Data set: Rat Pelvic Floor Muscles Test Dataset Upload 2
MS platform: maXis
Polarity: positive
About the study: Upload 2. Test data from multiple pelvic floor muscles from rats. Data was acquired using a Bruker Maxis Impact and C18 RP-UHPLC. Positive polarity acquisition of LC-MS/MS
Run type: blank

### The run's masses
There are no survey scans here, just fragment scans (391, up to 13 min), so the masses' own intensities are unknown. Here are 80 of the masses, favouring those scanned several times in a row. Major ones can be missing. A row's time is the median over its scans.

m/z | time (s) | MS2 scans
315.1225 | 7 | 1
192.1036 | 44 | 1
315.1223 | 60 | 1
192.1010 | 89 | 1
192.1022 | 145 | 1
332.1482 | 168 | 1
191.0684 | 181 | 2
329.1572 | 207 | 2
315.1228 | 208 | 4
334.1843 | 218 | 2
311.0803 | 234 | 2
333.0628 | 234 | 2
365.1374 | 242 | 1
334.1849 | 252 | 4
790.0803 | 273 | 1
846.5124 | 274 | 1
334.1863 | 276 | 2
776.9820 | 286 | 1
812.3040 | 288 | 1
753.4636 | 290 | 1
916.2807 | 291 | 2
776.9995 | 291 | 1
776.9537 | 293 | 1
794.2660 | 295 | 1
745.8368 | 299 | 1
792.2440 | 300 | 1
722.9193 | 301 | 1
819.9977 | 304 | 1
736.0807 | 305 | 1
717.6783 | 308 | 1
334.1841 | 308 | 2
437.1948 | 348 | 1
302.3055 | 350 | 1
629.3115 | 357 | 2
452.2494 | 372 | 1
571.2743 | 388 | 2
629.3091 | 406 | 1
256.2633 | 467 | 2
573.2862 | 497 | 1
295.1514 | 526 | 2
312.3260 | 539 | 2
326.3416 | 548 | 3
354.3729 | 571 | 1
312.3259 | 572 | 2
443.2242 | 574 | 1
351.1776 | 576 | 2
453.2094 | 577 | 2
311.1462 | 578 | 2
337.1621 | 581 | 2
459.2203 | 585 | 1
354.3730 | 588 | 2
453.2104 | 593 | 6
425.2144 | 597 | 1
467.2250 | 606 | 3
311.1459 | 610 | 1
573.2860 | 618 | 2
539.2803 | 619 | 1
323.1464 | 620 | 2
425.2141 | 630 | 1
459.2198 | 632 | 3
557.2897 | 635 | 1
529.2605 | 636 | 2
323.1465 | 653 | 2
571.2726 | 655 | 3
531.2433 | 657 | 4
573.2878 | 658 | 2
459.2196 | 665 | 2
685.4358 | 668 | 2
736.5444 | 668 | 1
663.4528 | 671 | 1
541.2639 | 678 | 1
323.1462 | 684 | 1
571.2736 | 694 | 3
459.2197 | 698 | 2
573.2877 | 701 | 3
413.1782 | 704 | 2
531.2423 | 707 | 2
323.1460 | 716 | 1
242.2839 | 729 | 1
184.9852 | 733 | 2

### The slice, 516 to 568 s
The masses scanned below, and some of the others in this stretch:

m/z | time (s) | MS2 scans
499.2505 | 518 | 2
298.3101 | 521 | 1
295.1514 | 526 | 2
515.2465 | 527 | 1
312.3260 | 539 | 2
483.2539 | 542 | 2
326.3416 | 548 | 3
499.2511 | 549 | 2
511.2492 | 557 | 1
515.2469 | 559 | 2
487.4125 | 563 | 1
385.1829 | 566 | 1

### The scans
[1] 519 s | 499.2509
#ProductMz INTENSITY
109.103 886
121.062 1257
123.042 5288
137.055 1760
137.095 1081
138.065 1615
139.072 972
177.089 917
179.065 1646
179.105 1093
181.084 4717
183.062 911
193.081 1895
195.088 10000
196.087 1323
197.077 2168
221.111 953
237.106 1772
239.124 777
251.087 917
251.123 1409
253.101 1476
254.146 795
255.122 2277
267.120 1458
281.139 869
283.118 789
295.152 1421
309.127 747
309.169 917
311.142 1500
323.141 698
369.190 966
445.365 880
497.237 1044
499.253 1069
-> Best ion formula, uncertain: C23H40NaO10+.

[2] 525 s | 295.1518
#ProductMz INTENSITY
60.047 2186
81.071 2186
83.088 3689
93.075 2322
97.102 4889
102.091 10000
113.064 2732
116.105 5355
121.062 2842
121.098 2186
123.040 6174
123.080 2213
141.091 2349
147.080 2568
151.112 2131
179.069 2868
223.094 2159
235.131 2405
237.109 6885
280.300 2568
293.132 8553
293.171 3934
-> Mass differences fit C2H4O2 to 235.131. Low-mass fragments fit 141.091 C8H13O2+, 123.080 C8H11O+. Formula: undetermined. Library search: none.

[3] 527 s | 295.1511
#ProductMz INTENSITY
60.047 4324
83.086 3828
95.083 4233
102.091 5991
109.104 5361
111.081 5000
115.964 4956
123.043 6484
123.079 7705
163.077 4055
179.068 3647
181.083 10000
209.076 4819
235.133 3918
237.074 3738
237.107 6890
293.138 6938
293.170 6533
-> Best ion formula, uncertain: C14H24NaO5+. The call may need more than this one scan.

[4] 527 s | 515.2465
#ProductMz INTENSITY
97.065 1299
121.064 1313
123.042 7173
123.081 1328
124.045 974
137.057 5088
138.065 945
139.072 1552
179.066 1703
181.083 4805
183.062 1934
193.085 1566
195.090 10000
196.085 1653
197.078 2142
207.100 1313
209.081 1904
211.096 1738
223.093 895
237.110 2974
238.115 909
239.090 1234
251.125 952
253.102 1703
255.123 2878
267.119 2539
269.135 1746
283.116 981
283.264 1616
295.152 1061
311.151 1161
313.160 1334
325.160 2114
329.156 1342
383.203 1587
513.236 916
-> Best ion formula, uncertain: C21H35N6O9+. The call may need more than this one scan.
Peak formulas, by exact mass: 97.065: C6H9O+; 123.081: C8H11O+; 211.096: C11H15O4+; 239.090: C10H13N3O4+•; 313.160: C11H25N2O8+; 325.160: C12H25N2O8+; 383.203: C16H27N6O5+

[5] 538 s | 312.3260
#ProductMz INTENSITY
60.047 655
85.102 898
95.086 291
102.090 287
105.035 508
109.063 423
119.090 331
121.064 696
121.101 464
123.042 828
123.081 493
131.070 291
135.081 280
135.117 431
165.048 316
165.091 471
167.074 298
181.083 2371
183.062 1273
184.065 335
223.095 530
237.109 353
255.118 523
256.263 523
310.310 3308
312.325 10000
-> Best ion formula, uncertain: C20H42NO+. The call may need more than this one scan.

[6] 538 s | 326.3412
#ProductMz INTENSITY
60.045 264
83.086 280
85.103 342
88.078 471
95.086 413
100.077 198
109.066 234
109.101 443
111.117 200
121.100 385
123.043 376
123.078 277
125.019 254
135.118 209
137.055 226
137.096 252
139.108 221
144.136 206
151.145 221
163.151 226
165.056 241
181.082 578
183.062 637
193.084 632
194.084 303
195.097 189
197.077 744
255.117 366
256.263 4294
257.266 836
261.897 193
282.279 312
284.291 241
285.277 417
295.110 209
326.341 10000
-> [M+H]+ of C21H43NO; a weak lead is amylamine-C16:0, CCCCCCCCCCCCCCCC(=O)NCCCCC or something close to it.
Peak formulas, by exact mass: 60.045: C2H6NO+; 83.086: C6H11+; 95.086: C7H11+; 109.101: C8H13+; 111.117: C8H15+; 135.118: C10H15+; 256.263: C16H34NO+; 282.279: C18H36NO+; 326.341: C21H44NO+ (precursor)

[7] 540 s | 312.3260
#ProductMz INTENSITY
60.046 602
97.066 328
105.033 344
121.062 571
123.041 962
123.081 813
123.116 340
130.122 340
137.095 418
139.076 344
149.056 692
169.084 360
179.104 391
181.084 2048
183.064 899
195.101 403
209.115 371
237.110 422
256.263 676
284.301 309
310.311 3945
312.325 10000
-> Likely formula C20H41NO ([M+H]+, ion C20H42NO+).

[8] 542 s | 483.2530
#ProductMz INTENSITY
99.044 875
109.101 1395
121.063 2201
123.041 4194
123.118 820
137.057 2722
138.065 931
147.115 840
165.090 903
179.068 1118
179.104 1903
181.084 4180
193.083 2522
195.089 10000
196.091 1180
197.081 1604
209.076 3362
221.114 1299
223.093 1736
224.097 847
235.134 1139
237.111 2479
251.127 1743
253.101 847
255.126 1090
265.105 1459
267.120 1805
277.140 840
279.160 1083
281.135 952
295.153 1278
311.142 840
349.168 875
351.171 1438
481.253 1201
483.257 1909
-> Low-mass fragments fit 109.101 C8H13+, 99.044 C5H7O2+. Formula: undetermined. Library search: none.

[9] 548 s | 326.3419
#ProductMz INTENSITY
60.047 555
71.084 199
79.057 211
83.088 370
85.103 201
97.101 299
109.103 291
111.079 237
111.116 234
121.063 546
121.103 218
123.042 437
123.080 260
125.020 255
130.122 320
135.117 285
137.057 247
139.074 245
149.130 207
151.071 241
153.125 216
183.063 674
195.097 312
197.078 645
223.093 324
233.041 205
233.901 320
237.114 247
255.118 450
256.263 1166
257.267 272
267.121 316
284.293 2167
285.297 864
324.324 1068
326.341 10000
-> Best ion formula, uncertain: C21H44NO+. A better scan would help confirm this.

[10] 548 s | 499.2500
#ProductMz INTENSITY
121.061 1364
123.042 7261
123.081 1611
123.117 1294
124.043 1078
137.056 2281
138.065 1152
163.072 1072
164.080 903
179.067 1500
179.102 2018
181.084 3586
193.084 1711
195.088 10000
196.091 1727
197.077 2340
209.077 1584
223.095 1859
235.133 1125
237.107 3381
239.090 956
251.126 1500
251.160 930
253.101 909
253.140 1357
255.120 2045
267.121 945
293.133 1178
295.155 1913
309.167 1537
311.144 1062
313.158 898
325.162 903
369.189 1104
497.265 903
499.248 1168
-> Low-mass fragments fit 123.117 C9H15+, 123.081 C8H11O+. Formula: undetermined. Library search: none.

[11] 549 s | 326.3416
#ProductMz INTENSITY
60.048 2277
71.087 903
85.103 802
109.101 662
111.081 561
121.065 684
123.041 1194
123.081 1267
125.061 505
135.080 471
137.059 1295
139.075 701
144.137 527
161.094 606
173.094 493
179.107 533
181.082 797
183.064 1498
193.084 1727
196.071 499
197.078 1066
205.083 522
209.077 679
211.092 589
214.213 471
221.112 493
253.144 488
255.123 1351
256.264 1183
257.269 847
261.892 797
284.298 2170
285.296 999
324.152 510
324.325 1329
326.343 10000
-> Best ion formula, uncertain: C21H44NO+. A better scan would help confirm this.

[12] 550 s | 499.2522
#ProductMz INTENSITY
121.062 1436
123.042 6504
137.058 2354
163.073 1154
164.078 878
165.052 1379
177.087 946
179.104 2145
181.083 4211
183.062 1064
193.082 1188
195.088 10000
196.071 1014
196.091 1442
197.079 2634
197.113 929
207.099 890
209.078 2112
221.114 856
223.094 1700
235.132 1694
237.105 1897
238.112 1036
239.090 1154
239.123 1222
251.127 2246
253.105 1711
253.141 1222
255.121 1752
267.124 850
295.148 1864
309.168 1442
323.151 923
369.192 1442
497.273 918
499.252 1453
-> Best ion formula, uncertain: C23H40NaO10+.
Peak formulas, by exact mass: 163.073: C8H12NaO2+; 179.104: C9H16NaO2+; 207.099: C10H16NaO3+; 221.114: C11H18NaO3+; 235.132: C14H19O3+; 251.127: C14H19O4+; 253.141: C12H22NaO4+; 309.168: C15H26NaO5+; 499.252: C23H40NaO10+ (precursor)

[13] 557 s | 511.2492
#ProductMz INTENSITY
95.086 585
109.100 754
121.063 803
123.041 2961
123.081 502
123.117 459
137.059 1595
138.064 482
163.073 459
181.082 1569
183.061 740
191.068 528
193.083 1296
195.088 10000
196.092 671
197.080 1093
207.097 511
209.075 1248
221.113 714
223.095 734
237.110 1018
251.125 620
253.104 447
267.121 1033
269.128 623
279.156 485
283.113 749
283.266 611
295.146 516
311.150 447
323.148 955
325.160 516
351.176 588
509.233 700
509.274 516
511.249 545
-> Best ion formula, uncertain: C22H35N6O8+. The call may need more than this one scan.
Peak formulas, by exact mass: 95.086: C7H11+; 109.100: C8H13+; 123.081: C8H11O+; 123.117: C9H15+; 163.073: C6H7N6+; 191.068: C7H7N6O+; 207.097: C7H15N2O5+; 221.113: C8H17N2O5+; 251.125: C10H15N6O2+; 253.104: C9H13N6O3+; 269.128: C16H17N2O2+; 279.156: C12H19N6O2+; 283.113: C9H19N2O8+; 311.150: C16H23O6+; 323.148: C17H23O6+; 325.160: C12H25N2O8+; 351.176: C14H27N2O8+; 511.249: C22H35N6O8+ (precursor)
Ranked candidates for C22H34N6O8 [M+H]+: CC(NC(=O)C1CCCN1C(=O)CNC(=O)C1CC(O)CN1C(=O)C1CCCN1C(=O)CN)C(=O)O 0.39; none of these 0.61

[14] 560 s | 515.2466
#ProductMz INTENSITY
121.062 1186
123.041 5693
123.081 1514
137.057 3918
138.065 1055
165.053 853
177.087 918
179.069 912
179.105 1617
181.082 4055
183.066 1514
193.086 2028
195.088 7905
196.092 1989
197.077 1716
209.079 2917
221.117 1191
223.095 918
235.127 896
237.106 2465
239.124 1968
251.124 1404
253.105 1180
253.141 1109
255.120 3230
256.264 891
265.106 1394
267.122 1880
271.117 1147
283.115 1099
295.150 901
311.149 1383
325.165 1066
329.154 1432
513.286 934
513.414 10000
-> Best ion formula, uncertain: C21H35N6O9+. The call may need more than this one scan.
Peak formulas, by exact mass: 123.081: C8H11O+; 138.065: C6H8N3O+; 177.087: C6H13N2O4+; 179.105: C7H11N6+; 221.117: C13H17O3+; 239.124: C8H19N2O6+; 253.105: C11H15N3O4+•; 253.141: C10H17N6O2+; 265.106: C14H17O5+; 271.117: C13H19O6+; 283.115: C10H15N6O4+; 311.149: C16H23O6+

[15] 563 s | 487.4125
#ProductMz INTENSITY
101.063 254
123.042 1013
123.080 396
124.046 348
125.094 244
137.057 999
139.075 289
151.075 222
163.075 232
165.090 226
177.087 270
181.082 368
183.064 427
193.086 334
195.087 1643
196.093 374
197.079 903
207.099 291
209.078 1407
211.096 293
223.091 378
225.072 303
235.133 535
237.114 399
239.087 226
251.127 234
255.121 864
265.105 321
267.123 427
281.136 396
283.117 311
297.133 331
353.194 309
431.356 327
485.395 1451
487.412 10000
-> Best ion formula, uncertain: C32H55O3+. A better scan would help confirm this.

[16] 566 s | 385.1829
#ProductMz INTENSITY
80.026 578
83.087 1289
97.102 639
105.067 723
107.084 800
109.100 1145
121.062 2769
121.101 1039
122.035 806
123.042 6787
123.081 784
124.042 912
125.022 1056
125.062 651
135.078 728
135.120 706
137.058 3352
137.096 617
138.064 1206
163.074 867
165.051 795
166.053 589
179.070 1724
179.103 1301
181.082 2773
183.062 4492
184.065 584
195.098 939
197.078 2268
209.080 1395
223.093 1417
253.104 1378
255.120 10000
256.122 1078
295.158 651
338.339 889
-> Best ion formula, uncertain: C17H30NaO8+.
Peak formulas, by exact mass: 121.101: C9H13+; 123.081: C8H11O+; 125.022: C4H6NaO3+; 135.078: C7H12NaO+; 137.096: C9H13O+; 163.074: C8H12NaO2+; 179.103: C9H16NaO2+; 253.104: C11H18NaO5+

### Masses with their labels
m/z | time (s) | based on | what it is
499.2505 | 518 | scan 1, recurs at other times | tentatively C23H40NaO10+ (perhaps background, or a peak's tail)
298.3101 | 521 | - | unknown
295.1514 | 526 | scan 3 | tentatively C14H24NaO5+
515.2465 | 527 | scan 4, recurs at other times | tentatively C21H35N6O9+ (perhaps background, or a peak's tail)
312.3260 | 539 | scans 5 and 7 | probably C20H41NO [M+H]+
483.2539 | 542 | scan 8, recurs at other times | unknown (perhaps background, or a peak's tail)
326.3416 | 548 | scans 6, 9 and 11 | tentatively amylamine-C16:0 or an isomer, C21H43NO [M+H]+, usually a lab contaminant
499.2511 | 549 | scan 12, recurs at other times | tentatively C23H40NaO10+ (perhaps background, or a peak's tail)
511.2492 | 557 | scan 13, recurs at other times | tentatively C22H35N6O8+ (perhaps background, or a peak's tail)
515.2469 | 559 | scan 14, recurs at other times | tentatively C21H35N6O9+ (perhaps background, or a peak's tail)
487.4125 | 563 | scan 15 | tentatively C32H55O3+
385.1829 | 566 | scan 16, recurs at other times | tentatively C17H30NaO8+ (perhaps background, or a peak's tail)